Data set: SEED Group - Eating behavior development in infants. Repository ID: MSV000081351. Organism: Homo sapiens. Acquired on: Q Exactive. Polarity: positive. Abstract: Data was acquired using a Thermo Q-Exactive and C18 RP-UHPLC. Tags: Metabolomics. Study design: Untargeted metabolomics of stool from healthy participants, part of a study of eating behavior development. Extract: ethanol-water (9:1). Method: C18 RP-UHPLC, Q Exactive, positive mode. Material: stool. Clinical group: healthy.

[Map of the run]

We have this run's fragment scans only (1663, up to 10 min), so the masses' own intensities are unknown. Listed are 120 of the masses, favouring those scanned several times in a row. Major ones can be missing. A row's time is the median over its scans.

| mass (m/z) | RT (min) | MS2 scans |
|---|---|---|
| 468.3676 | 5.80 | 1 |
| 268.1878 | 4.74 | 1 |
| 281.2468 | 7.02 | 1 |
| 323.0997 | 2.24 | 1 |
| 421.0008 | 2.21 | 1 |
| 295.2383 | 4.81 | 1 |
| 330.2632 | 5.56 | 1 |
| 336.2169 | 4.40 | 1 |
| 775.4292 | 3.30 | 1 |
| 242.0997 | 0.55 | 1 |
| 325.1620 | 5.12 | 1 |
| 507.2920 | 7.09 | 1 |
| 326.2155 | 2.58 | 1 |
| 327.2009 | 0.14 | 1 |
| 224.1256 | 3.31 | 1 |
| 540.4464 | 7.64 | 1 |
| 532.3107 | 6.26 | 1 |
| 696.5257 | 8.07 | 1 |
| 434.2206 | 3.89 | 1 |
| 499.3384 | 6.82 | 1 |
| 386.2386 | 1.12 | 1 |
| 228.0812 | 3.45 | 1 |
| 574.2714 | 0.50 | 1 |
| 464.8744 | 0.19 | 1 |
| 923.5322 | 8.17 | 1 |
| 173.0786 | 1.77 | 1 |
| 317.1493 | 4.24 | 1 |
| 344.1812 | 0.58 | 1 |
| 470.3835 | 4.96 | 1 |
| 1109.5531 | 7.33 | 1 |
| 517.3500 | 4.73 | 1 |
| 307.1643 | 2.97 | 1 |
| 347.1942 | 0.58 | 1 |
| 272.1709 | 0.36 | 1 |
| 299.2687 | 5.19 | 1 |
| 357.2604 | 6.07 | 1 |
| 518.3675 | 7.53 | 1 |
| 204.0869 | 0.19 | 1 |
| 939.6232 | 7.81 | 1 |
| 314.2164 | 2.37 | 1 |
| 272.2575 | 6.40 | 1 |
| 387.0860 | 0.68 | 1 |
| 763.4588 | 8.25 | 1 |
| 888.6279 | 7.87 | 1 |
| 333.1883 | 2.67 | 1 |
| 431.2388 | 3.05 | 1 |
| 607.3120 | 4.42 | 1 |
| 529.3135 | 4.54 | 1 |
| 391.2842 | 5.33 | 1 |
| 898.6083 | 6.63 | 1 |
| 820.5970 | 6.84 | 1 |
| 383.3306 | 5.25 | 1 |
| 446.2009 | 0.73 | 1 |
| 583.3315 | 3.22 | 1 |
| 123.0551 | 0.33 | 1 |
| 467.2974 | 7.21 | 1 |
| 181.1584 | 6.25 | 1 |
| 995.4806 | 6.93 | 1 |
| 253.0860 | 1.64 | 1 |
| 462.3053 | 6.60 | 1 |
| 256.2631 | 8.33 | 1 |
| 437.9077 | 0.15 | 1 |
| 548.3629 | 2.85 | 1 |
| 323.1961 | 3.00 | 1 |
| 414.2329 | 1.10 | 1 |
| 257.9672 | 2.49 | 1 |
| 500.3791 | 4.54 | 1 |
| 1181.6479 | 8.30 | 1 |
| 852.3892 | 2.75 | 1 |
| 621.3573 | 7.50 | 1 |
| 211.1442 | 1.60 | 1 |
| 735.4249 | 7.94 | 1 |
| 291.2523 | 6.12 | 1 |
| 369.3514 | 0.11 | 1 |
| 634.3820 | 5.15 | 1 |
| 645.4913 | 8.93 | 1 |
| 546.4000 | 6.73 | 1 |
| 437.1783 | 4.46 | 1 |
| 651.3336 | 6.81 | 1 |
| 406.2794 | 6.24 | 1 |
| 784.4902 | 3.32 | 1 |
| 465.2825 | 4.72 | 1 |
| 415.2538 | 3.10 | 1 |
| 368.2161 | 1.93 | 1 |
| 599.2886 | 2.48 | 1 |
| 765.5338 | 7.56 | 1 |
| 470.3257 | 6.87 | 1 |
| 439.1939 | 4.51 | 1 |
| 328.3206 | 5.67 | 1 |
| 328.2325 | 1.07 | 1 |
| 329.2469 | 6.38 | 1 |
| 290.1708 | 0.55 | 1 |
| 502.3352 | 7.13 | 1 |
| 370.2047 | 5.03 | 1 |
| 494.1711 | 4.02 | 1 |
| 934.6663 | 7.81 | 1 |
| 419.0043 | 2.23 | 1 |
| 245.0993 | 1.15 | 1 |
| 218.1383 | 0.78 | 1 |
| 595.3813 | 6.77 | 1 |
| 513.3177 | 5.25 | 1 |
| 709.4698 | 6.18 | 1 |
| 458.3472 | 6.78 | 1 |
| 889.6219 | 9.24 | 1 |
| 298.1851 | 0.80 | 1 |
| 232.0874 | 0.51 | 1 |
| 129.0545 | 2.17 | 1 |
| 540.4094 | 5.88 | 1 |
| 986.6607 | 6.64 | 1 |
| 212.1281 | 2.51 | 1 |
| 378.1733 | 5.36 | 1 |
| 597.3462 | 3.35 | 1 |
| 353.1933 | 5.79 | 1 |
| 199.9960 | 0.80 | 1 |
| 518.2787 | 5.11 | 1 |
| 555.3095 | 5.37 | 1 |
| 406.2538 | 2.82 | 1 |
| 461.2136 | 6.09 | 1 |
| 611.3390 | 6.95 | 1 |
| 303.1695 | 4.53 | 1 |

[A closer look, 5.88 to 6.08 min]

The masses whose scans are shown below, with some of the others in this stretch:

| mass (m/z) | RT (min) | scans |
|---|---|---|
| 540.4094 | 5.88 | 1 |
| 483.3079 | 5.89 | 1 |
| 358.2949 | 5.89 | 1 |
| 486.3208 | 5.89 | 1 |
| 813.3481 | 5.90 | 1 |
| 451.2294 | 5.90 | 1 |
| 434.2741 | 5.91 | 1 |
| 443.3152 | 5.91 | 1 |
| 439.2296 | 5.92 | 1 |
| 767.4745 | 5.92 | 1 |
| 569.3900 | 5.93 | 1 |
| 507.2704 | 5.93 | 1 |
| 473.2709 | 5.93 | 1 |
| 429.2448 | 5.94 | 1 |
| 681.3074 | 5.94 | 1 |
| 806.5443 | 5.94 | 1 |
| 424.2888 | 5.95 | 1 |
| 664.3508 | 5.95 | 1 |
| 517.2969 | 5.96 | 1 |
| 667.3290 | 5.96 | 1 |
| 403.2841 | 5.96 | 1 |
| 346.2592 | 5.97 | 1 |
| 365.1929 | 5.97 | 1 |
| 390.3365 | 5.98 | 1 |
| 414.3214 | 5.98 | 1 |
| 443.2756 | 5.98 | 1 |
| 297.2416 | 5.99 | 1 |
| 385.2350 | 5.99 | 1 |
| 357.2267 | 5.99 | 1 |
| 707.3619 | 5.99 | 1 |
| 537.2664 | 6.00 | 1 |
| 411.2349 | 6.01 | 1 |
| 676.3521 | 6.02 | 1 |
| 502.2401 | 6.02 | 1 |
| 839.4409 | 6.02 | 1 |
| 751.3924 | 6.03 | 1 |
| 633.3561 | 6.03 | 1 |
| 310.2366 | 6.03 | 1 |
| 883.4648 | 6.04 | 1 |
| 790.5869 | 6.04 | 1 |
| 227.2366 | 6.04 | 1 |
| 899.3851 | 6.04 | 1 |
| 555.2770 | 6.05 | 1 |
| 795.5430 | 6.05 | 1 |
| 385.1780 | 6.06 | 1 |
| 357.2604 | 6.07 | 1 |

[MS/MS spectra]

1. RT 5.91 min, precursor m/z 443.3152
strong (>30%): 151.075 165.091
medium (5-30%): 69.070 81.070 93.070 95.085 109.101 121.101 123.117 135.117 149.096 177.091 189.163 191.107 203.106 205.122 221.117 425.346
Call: Ion formula C28H43O4+; adduct and structure open. Class: Prenol lipids.
Annotated peaks:
  69.070 = C5H9+
  81.070 = C6H9+
  93.070 = C7H9+
  95.085 = C7H11+
  109.101 = C8H13+
  123.117 = C9H15+
  135.117 = C10H15+
  149.096 = C10H13O+
  151.075 = C9H11O2+
  165.091 = C10H13O2+
  177.091 = C11H13O2+
  189.163 = C14H21+
  191.107 = C12H15O2+
  203.106 = C13H15O2+
  205.122 = C13H17O2+
  221.117 = C13H17O3+

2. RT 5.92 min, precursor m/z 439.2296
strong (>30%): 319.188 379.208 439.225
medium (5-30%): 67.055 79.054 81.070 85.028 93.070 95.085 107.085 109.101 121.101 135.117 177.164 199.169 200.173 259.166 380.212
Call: Candidate ion formulas, none certain: C21H36NaO8+, score 0.23. Precursor loses C2H4O2 to 379.208, C6H12O6 to 259.166. Fragments with one fitting formula: 135.117 C10H15+, 109.101 C8H13+, 107.085 C8H11+, 95.085 C7H11+, 93.070 C7H9+, 85.028 C4H5O2+, 81.070 C6H9+, 79.054 C6H7+, 67.055 C5H7+.

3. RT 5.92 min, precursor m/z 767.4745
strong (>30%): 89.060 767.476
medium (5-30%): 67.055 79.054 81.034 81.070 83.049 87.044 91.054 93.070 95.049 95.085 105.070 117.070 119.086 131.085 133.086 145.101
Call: Ion C36H72NaO15+, likely [M+Na]+ of C36H72O15; structure open. A better scan would help confirm this.
Annotated peaks:
  67.055 = C5H7+
  79.054 = C6H7+
  81.034 = C5H5O+
  81.070 = C6H9+
  83.049 = C5H7O+
  87.044 = C4H7O2+
  89.060 = C4H9O2+
  91.054 = C7H7+
  93.070 = C7H9+
  95.049 = C6H7O+
  95.085 = C7H11+
  105.070 = C8H9+
  117.070 = C9H9+
  119.086 = C9H11+
  131.085 = C10H11+
  145.101 = C11H13+
  767.476 = precursor
Chance of each structure for C36H72O15 [M+Na]+:
  CCCCCCCCCC(=O)OCCOCCOCCOCCOCCOCCOCCOCCOCCOCCOCCOCCOCCO 38%
  other 62%

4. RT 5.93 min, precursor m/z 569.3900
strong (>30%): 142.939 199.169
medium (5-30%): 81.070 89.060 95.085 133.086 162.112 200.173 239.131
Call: Tentatively CCCCCCCCCC(=O)OCCOCCOCCOCCOCCOCCOCCOCCOCCO (C28H56O11, [M+H]+).
Annotated peaks:
  81.070 = C6H9+
  89.060 = C4H9O2+
  95.085 = C7H11+
  199.169 = C12H23O2+
Chance of each structure for C28H56O11 [M+H]+:
  CCCCCCCCCC(=O)OCCOCCOCCOCCOCCOCCOCCOCCOCCO 60%
  other 40%

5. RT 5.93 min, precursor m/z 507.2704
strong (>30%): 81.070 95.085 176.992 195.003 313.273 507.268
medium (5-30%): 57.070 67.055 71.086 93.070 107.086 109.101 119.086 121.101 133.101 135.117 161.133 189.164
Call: Likely the lipid LPG 16:0 (C22H45O9P, [M+Na]+).
Annotated peaks:
  57.070 = C4H9+
  67.055 = C5H7+
  71.086 = C5H11+
  81.070 = C6H9+
  93.070 = C7H9+
  95.085 = C7H11+
  107.086 = C8H11+
  109.101 = C8H13+
  119.086 = C9H11+
  135.117 = C10H15+
  161.133 = C12H17+
  176.992 = C3H7NaO5P+
  189.164 = C14H21+
  195.003 = C3H9NaO6P+
  313.273 = C19H37O3+
  507.268 = precursor

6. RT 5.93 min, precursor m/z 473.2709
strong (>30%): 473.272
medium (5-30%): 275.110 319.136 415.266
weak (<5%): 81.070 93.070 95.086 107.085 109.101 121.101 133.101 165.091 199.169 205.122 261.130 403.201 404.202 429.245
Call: Tentatively CCCCCCCCCC(=O)OCCOCCOCCOCCOCCOCC(=O)O (C22H42O9, [M+Na]+).
Annotated peaks:
  81.070 = C6H9+
  93.070 = C7H9+
  95.086 = C7H11+
  107.085 = C8H11+
  109.101 = C8H13+
  165.091 = C10H13O2+
  199.169 = C12H23O2+
  205.122 = C13H17O2+
  261.130 = C10H22NaO6+
  275.110 = C10H20NaO7+
  319.136 = C12H24NaO8+
  415.266 = C20H40NaO7+ (C2H2O2 lost)
  429.245 = C20H38NaO8+ (C2H4O lost)
  473.272 = precursor
Chance of each structure for C22H42O9 [M+Na]+:
  CCCCCCCCCC(=O)OCCOCCOCCOCCOCCOCC(=O)O 65%
  other 35%

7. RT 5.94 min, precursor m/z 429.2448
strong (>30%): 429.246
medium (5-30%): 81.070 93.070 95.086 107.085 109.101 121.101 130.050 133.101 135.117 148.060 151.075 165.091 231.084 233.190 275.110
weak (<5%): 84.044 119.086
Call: Tentatively CCCCCCCCCC(=O)OCCOCCOCCOCCOCC(=O)O (C20H38O8, [M+Na]+). A better scan would help confirm this.
Annotated peaks:
  81.070 = C6H9+
  93.070 = C7H9+
  95.086 = C7H11+
  107.085 = C8H11+
  109.101 = C8H13+
  119.086 = C9H11+
  135.117 = C10H15+
  151.075 = C9H11O2+
  165.091 = C10H13O2+
  231.084 = C8H16NaO6+
  233.190 = C16H25O+
  275.110 = C10H20NaO7+
  429.246 = precursor
Chance of each structure for C20H38O8 [M+Na]+:
  CCCCCCCCCC(=O)OCCOCCOCCOCCOCC(=O)O 51%
  other 49%

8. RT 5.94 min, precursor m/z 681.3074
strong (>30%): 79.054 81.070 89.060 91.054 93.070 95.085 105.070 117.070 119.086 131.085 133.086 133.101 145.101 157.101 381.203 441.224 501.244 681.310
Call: Candidate ion formulas, none certain: C29H49N2O16+, score 0.41; C27H54O17P+, score 0.11. Precursor loses C6H12O6 to 501.244. Fragments with one fitting formula: 157.101 C12H13+, 145.101 C11H13+, 131.085 C10H11+, 119.086 C9H11+, 117.070 C9H9+, 105.070 C8H9+, 95.085 C7H11+, 93.070 C7H9+, 91.054 C7H7+, 89.060 C4H9O2+, 81.070 C6H9+, 79.054 C6H7+. Commonly read as 91.054 (benzyl or tropylium), 89.060 (polyethylene glycol unit), though other structures fit.

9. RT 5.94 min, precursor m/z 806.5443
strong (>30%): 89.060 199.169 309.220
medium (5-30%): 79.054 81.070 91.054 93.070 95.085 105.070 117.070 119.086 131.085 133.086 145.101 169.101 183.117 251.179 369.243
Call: Ion C38H80NO16+, likely [M+NH4]+ of C38H76O16; structure open.
Annotated peaks:
  79.054 = C6H7+
  81.070 = C6H9+
  89.060 = C4H9O2+
  91.054 = C7H7+
  93.070 = C7H9+
  95.085 = C7H11+
  105.070 = C8H9+
  117.070 = C9H9+
  119.086 = C9H11+
  131.085 = C10H11+
  145.101 = C11H13+
  169.101 = C13H13+
  183.117 = C14H15+
  199.169 = C12H23O2+
  251.179 = C19H23+
  309.220 = C22H29O+
  369.243 = C24H33O3+
Chance of each structure for C38H76O16 [M+NH4]+:
  CCCCCCCCCC(=O)OCCOCCOCCOCCOCCOCCOCCOCCOCCOCCOCCOCCOCCOCCO 46%
  other 54%

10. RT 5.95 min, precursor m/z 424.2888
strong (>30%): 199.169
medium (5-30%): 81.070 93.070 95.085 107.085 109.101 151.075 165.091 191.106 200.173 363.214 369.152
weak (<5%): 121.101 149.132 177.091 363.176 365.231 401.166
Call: Elutes with scan 7, and together they fit one molecule, C20H38O8, as [M+Na]+ there and [M+NH4]+ here. Tentatively CCCCCCCCCC(=O)OCCOCCOCCOCCOCC(=O)O (C20H38O8, [M+NH4]+).
Annotated peaks:
  81.070 = C6H9+
  93.070 = C7H9+
  95.085 = C7H11+
  107.085 = C8H11+
  109.101 = C8H13+
  149.132 = C11H17+
  151.075 = C9H11O2+
  165.091 = C10H13O2+
  177.091 = C11H13O2+
  191.106 = C12H15O2+
  199.169 = C12H23O2+
Chance of each structure for C20H38O8 [M+NH4]+:
  CCCCCCCCCC(=O)OCCOCCOCCOCCOCC(=O)O 60%
  other 40%

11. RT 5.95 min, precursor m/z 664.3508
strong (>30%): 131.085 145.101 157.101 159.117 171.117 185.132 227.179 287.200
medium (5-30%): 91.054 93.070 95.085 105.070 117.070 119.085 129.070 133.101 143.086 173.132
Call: Candidate ion formulas, none certain: C31H54NO14+, score 0.23. Fragments with one fitting formula: 173.132 C13H17+, 171.117 C13H15+, 159.117 C12H15+, 157.101 C12H13+, 145.101 C11H13+, 143.086 C11H11+, 131.085 C10H11+, 129.070 C10H9+, 119.085 C9H11+, 117.070 C9H9+, 105.070 C8H9+, 95.085 C7H11+, 93.070 C7H9+, 91.054 C7H7+. Commonly read as 91.054 (benzyl or tropylium), though other structures fit.

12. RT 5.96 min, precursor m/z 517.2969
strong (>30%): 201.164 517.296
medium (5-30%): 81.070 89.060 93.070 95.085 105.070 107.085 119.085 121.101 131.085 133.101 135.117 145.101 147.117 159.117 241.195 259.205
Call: Best ion formula, uncertain: C24H46NaO10+.
Annotated peaks:
  81.070 = C6H9+
  89.060 = C4H9O2+
  93.070 = C7H9+
  95.085 = C7H11+
  105.070 = C8H9+
  107.085 = C8H11+
  119.085 = C9H11+
  131.085 = C10H11+
  135.117 = C10H15+
  145.101 = C11H13+
  147.117 = C11H15+
  159.117 = C12H15+
  201.164 = C15H21+
  241.195 = C18H25+
  259.205 = C18H27O+
  517.296 = precursor
Chance of each structure for C24H46O10 [M+Na]+:
  CCCCCCCCCC(=O)OCCOCCOCCOCCOCCOCCOCC(=O)O 43%
  other 57%

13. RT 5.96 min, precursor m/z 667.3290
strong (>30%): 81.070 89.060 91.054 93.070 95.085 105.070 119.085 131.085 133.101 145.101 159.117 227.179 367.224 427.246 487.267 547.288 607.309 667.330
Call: Ion C32H52NaO13+, likely [M+Na]+ of C32H52O13; structure open. Another ion of the same compound would help confirm this.
Annotated peaks:
  81.070 = C6H9+
  89.060 = C4H9O2+
  91.054 = C7H7+
  93.070 = C7H9+
  95.085 = C7H11+
  105.070 = C8H9+
  119.085 = C9H11+
  131.085 = C10H11+
  145.101 = C11H13+
  159.117 = C12H15+
  227.179 = C17H23+
  367.224 = C22H32NaO3+
  427.246 = C24H36NaO5+
  487.267 = C26H40NaO7+
  607.309 = C30H48NaO11+ (C2H4O2 lost)
  667.330 = precursor

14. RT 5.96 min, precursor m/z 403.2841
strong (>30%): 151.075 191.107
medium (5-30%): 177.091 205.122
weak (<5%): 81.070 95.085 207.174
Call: Ion formula C25H39O4+; adduct and structure open. Class: Prenol lipids.
Annotated peaks:
  81.070 = C6H9+
  95.085 = C7H11+
  151.075 = C9H11O2+
  177.091 = C11H13O2+
  191.107 = C12H15O2+
  205.122 = C13H17O2+
  207.174 = C14H23O+

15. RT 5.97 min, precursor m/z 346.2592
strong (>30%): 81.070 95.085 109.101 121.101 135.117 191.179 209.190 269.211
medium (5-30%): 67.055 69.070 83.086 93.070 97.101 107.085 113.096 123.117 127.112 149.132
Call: Ion C18H36NO5+, likely [M+NH4]+ of C18H32O5; structure open.
Annotated peaks:
  67.055 = C5H7+
  69.070 = C5H9+
  81.070 = C6H9+
  83.086 = C6H11+
  93.070 = C7H9+
  95.085 = C7H11+
  97.101 = C7H13+
  107.085 = C8H11+
  109.101 = C8H13+
  113.096 = C7H13O+
  123.117 = C9H15+
  127.112 = C8H15O+
  135.117 = C10H15+
  149.132 = C11H17+
  209.190 = C14H25O+
  269.211 = C16H29O3+ (C2H7NO2 lost)

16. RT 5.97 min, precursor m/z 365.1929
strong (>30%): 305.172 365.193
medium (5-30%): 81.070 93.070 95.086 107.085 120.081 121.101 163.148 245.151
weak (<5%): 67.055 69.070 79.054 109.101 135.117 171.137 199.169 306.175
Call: Candidate ion formulas, none certain: C16H33N2O3S2+, score 0.09. Precursor loses C2H4O2 to 305.172. Fragments with one fitting formula: 163.148 C12H19+, 135.117 C10H15+, 120.081 C8H10N+, 109.101 C8H13+, 107.085 C8H11+, 95.086 C7H11+, 93.070 C7H9+, 81.070 C6H9+, 79.054 C6H7+, 69.070 C5H9+, 67.055 C5H7+.

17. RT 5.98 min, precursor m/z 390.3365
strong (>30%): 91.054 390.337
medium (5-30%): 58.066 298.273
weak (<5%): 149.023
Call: Ion C25H44NO2+, likely [M]+ of C25H44NO2; structure open. Class: Benzene and substituted derivatives.
Annotated peaks:
  58.066 = C3H8N+
  91.054 = C7H7+
  298.273 = C18H36NO2+ (C7H8 lost)
  390.337 = precursor
Chance of each structure for C25H44NO2 [M]+:
  C[N+](C)(CCCCCCCCCCCCCCCC(=O)O)Cc1ccccc1 (in silico) 20%
  COC(=O)CCCCCCCCCCCCCC[N+](C)(C)Cc1ccccc1 (in silico) 3%
  other 77%

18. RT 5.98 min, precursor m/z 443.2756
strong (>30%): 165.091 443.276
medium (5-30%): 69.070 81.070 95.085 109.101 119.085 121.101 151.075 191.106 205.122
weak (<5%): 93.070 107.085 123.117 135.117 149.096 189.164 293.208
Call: Best ion formula, uncertain: C25H40NaO5+.
Annotated peaks:
  69.070 = C5H9+
  81.070 = C6H9+
  93.070 = C7H9+
  95.085 = C7H11+
  107.085 = C8H11+
  109.101 = C8H13+
  119.085 = C9H11+
  123.117 = C9H15+
  135.117 = C10H15+
  149.096 = C10H13O+
  151.075 = C9H11O2+
  165.091 = C10H13O2+
  189.164 = C14H21+
  191.106 = C12H15O2+
  205.122 = C13H17O2+
  293.208 = C16H30NaO3+
  443.276 = precursor

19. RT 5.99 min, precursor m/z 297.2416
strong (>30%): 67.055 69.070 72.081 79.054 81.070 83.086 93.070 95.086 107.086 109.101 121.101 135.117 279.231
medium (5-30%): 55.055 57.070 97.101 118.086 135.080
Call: Tentatively the lipid FA 18:1;O2 (C18H34O4, [M+H-H2O]+).
Annotated peaks:
  55.055 = C4H7+
  57.070 = C4H9+
  67.055 = C5H7+
  69.070 = C5H9+
  79.054 = C6H7+
  81.070 = C6H9+
  83.086 = C6H11+
  93.070 = C7H9+
  95.086 = C7H11+
  97.101 = C7H13+
  107.086 = C8H11+
  109.101 = C8H13+
  135.080 = C9H11O+
  135.117 = C10H15+
  279.231 = C18H31O2+ (H2O lost)

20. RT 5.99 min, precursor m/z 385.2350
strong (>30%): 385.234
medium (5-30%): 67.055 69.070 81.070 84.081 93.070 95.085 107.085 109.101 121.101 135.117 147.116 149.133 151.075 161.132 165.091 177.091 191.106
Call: Fragments with one fitting formula: 161.132 C12H17+, 149.133 C11H17+, 147.116 C11H15+, 135.117 C10H15+, 109.101 C8H13+, 107.085 C8H11+, 95.085 C7H11+, 93.070 C7H9+, 84.081 C5H10N+, 81.070 C6H9+, 69.070 C5H9+, 67.055 C5H7+. Commonly read as 84.081 (lysine or pipecolate immonium), though other structures fit.

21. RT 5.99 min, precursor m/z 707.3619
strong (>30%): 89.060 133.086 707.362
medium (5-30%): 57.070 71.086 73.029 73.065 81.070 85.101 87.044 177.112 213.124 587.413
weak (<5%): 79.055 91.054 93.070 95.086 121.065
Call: Fragments with one fitting formula: 121.065 C8H9O+, 95.086 C7H11+, 93.070 C7H9+, 91.054 C7H7+, 89.060 C4H9O2+, 87.044 C4H7O2+, 85.101 C6H13+, 81.070 C6H9+, 79.055 C6H7+, 73.065 C4H9O+, 73.029 C3H5O2+, 71.086 C5H11+, 57.070 C4H9+. Commonly read as 89.060 (polyethylene glycol unit), though other structures fit.

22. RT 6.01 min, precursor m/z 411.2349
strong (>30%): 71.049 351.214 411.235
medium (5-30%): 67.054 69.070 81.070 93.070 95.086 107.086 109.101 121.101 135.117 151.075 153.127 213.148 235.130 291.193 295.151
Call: Ion C20H36NaO7+, likely [M+Na]+ of C20H36O7; structure open. A better scan would help confirm this.
Annotated peaks:
  67.054 = C5H7+
  69.070 = C5H9+
  71.049 = C4H7O+
  81.070 = C6H9+
  93.070 = C7H9+
  95.086 = C7H11+
  107.086 = C8H11+
  109.101 = C8H13+
  135.117 = C10H15+
  151.075 = C9H11O2+
  153.127 = C10H17O+
  213.148 = C12H21O3+
  235.130 = C12H20NaO3+
  291.193 = C16H28NaO3+
  295.151 = C14H24NaO5+
  351.214 = C18H32NaO5+ (C2H4O2 lost)
  411.235 = precursor

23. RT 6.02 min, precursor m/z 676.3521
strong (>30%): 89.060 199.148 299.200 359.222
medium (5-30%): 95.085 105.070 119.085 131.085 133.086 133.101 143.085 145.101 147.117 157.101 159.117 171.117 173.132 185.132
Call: Candidate ion formulas, none certain: C32H54NO14+, score 0.64. If right, neutral C32H50O14, [M+NH4]+. If C32H54NO14+: peaks explained: 359.222 C22H31O4+, 299.200 C20H27O2+, 199.148 C15H19+, 185.132 C14H17+, 173.132 C13H17+, 171.117 C13H15+, 159.117 C12H15+, 157.101 C12H13+, 147.117 C11H15+, 145.101 C11H13+, 143.085 C11H11+, 131.085 C10H11+, 119.085 C9H11+, 105.070 C8H9+, 95.085 C7H11+, 89.060 C4H9O2+.

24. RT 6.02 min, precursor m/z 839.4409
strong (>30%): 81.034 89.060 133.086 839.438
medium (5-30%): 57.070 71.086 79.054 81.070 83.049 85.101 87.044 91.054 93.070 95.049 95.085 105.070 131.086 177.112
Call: Fragments with one fitting formula: 131.086 C10H11+, 105.070 C8H9+, 95.085 C7H11+, 95.049 C6H7O+, 93.070 C7H9+, 91.054 C7H7+, 89.060 C4H9O2+, 87.044 C4H7O2+, 85.101 C6H13+, 83.049 C5H7O+, 81.070 C6H9+, 81.034 C5H5O+, 79.054 C6H7+, 71.086 C5H11+, 57.070 C4H9+. Commonly read as 91.054 (benzyl or tropylium), 89.060 (polyethylene glycol unit), though other structures fit.

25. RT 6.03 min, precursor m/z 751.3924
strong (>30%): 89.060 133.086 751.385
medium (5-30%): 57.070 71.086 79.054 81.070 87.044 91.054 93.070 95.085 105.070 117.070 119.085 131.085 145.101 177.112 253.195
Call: Candidate ion formulas, none certain: C39H59O14+, score 0.11; C36H63O14S+, score 0.10. Fragments with one fitting formula: 145.101 C11H13+, 131.085 C10H11+, 119.085 C9H11+, 117.070 C9H9+, 105.070 C8H9+, 95.085 C7H11+, 93.070 C7H9+, 91.054 C7H7+, 89.060 C4H9O2+, 87.044 C4H7O2+, 81.070 C6H9+, 79.054 C6H7+, 71.086 C5H11+, 57.070 C4H9+. Commonly read as 91.054 (benzyl or tropylium), 89.060 (polyethylene glycol unit), though other structures fit.

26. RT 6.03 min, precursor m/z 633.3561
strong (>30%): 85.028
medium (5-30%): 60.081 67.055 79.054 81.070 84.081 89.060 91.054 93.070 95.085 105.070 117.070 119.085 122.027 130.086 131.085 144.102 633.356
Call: Candidate ion formulas, none certain: C34H53N2O7S+, score 0.29. Fragments with one fitting formula: 144.102 C7H14NO2+, 131.085 C10H11+, 130.086 C6H12NO2+, 119.085 C9H11+, 117.070 C9H9+, 105.070 C8H9+, 95.085 C7H11+, 93.070 C7H9+, 91.054 C7H7+, 89.060 C4H9O2+, 85.028 C4H5O2+, 84.081 C5H10N+, 81.070 C6H9+, 79.054 C6H7+, 67.055 C5H7+, 60.081 C3H10N+. Commonly read as 91.054 (benzyl or tropylium), 85.028 (the acylcarnitine marker), though other structures fit.

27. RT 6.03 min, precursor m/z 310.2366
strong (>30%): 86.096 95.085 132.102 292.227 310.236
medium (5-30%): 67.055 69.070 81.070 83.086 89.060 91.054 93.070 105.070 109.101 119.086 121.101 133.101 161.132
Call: Ion formula C18H32NO3+; adduct and structure open. Class: Carboxylic acids and derivatives.
Annotated peaks:
  67.055 = C5H7+
  69.070 = C5H9+
  81.070 = C6H9+
  83.086 = C6H11+
  86.096 = C5H12N+
  91.054 = C7H7+
  93.070 = C7H9+
  95.085 = C7H11+
  105.070 = C8H9+
  109.101 = C8H13+
  119.086 = C9H11+
  132.102 = C6H14NO2+
  161.132 = C12H17+
  292.227 = C18H30NO2+ (H2O lost)
  310.236 = precursor

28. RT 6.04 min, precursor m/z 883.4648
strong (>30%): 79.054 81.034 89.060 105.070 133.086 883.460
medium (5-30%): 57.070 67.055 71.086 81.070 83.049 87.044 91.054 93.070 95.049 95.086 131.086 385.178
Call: Fragments with one fitting formula: 131.086 C10H11+, 105.070 C8H9+, 95.086 C7H11+, 95.049 C6H7O+, 93.070 C7H9+, 91.054 C7H7+, 89.060 C4H9O2+, 87.044 C4H7O2+, 83.049 C5H7O+, 81.070 C6H9+, 81.034 C5H5O+, 79.054 C6H7+, 71.086 C5H11+, 67.055 C5H7+, 57.070 C4H9+. Commonly read as 91.054 (benzyl or tropylium), 89.060 (polyethylene glycol unit), though other structures fit.

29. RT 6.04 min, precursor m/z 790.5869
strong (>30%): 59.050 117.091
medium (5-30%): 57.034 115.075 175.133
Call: [M+NH4]+ of C39H80O14, probably CC(O)COC(C)COC(C)COC(C)COC(C)COC(C)COC(C)COC(C)COC(C)COC(C)COC(C)COC(C)COC(C)CO. Class: Organooxygen compounds.
Annotated peaks:
  57.034 = C3H5O+
  59.050 = C3H7O+
  115.075 = C6H11O2+
  117.091 = C6H13O2+
  175.133 = C9H19O3+
Chance of each structure for C39H80O14 [M+NH4]+:
  CC(O)COC(C)COC(C)COC(C)COC(C)COC(C)COC(C)COC(C)COC(C)COC(C)COC(C)COC(C)COC(C)CO 77%
  other 23%

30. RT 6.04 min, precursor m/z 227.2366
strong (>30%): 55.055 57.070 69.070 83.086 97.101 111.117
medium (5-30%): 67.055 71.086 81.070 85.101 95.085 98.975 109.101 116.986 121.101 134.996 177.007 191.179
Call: Ion C15H31O+, likely [M+H]+ of C15H30O; structure open.
Annotated peaks:
  55.055 = C4H7+
  57.070 = C4H9+
  67.055 = C5H7+
  69.070 = C5H9+
  71.086 = C5H11+
  81.070 = C6H9+
  83.086 = C6H11+
  85.101 = C6H13+
  95.085 = C7H11+
  97.101 = C7H13+
  109.101 = C8H13+
  111.117 = C8H15+

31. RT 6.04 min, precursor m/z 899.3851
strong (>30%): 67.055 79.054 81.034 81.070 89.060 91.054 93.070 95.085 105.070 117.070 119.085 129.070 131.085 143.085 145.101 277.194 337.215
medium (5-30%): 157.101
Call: Fragments with one fitting formula: 157.101 C12H13+, 145.101 C11H13+, 143.085 C11H11+, 131.085 C10H11+, 129.070 C10H9+, 119.085 C9H11+, 117.070 C9H9+, 105.070 C8H9+, 95.085 C7H11+, 93.070 C7H9+, 91.054 C7H7+, 89.060 C4H9O2+, 81.070 C6H9+, 81.034 C5H5O+, 79.054 C6H7+, 67.055 C5H7+. Commonly read as 91.054 (benzyl or tropylium), 89.060 (polyethylene glycol unit), though other structures fit.

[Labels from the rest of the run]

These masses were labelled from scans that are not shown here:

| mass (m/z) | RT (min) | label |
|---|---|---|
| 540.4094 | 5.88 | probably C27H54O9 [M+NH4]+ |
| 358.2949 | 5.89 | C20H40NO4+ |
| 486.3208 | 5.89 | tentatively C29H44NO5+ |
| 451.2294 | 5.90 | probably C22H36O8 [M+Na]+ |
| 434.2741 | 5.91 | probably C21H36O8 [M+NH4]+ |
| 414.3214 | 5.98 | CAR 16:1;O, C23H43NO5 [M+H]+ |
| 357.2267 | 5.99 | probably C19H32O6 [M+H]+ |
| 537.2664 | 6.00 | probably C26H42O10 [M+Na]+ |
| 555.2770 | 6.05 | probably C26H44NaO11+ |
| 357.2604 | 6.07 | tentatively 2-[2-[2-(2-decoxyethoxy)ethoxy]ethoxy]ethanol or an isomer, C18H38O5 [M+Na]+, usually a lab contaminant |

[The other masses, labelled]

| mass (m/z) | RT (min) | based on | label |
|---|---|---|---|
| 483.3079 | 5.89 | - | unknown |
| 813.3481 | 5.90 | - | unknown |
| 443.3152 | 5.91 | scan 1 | C28H43O4+ |
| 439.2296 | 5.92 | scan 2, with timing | probably [M+Na]+ of the molecule that gives 434.2741 (C21H36O8) |
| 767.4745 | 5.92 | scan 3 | probably C36H72O15 [M+Na]+ |
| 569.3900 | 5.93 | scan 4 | tentatively CCCCCCCCCC(=O)OCCOCCOCCOCCOCCOCCOCCOCCOCCO, C28H56O11 [M+H]+, usually a lab contaminant |
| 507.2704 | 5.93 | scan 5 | likely LPG 16:0, C22H45O9P [M+Na]+ |
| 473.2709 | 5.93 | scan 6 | tentatively CCCCCCCCCC(=O)OCCOCCOCCOCCOCCOCC(=O)O, C22H42O9 [M+Na]+, usually a lab contaminant |
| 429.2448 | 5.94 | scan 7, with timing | probably [M+Na]+ of the molecule that gives 424.2888 (tentatively CCCCCCCCCC(=O)OCCOCCOCCOCCOCC(=O)O), usually a lab contaminant |
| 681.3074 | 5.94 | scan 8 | unknown |
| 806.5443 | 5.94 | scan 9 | probably C38H76O16 [M+NH4]+ |
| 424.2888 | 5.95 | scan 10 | tentatively CCCCCCCCCC(=O)OCCOCCOCCOCCOCC(=O)O, C20H38O8 [M+NH4]+, usually a lab contaminant |
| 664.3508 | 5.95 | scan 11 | unknown |
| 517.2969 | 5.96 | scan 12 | tentatively C24H46NaO10+ |
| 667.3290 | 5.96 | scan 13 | probably C32H52O13 [M+Na]+ |
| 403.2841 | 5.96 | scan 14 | C25H39O4+ |
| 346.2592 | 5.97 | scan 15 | probably C18H32O5 [M+NH4]+ |
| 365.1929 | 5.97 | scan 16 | unknown |
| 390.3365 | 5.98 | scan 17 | probably C25H44NO2 [M]+ |
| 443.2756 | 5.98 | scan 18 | tentatively C25H40NaO5+ |
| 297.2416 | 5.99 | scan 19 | tentatively FA 18:1;O2, C18H34O4 [M+H-H2O]+ |
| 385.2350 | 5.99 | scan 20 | unknown |
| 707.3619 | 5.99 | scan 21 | unknown |
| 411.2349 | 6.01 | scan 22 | probably C20H36O7 [M+Na]+ |
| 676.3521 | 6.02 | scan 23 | unknown |
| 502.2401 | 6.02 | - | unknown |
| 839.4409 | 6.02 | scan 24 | unknown |
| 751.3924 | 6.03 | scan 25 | unknown |
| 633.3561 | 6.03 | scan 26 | unknown |
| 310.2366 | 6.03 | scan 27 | C18H32NO3+ |
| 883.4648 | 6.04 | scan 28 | unknown |
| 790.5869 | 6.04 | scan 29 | likely CC(O)COC(C)COC(C)COC(C)COC(C)COC(C)COC(C)COC(C)COC(C)COC(C)COC(C)COC(C)COC(C)CO, C39H80O14 [M+NH4]+, usually a lab contaminant |
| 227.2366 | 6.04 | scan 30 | probably C15H30O [M+H]+ |
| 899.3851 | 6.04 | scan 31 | unknown |
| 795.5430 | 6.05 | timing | probably [M+Na]+ of the molecule that gives 790.5869 (C39H80O14), usually a lab contaminant |
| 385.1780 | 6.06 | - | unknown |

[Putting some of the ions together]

- At 5.91 min, 2 masses probably come from one molecule, C21H36O8: 434.2741 [M+NH4]+ and 439.2296 [M+Na]+.
- At 5.95 min, 2 masses probably come from one molecule, tentatively CCCCCCCCCC(=O)OCCOCCOCCOCCOCC(=O)O (C20H38O8), usually a lab contaminant: 424.2888 [M+NH4]+ and 429.2448 [M+Na]+.
- At 6.04 min, 2 masses probably come from one molecule, likely CC(O)COC(C)COC(C)COC(C)COC(C)COC(C)COC(C)COC(C)COC(C)COC(C)COC(C)COC(C)COC(C)CO (C39H80O14), usually a lab contaminant: 790.5869 [M+NH4]+ and 795.5430 [M+Na]+.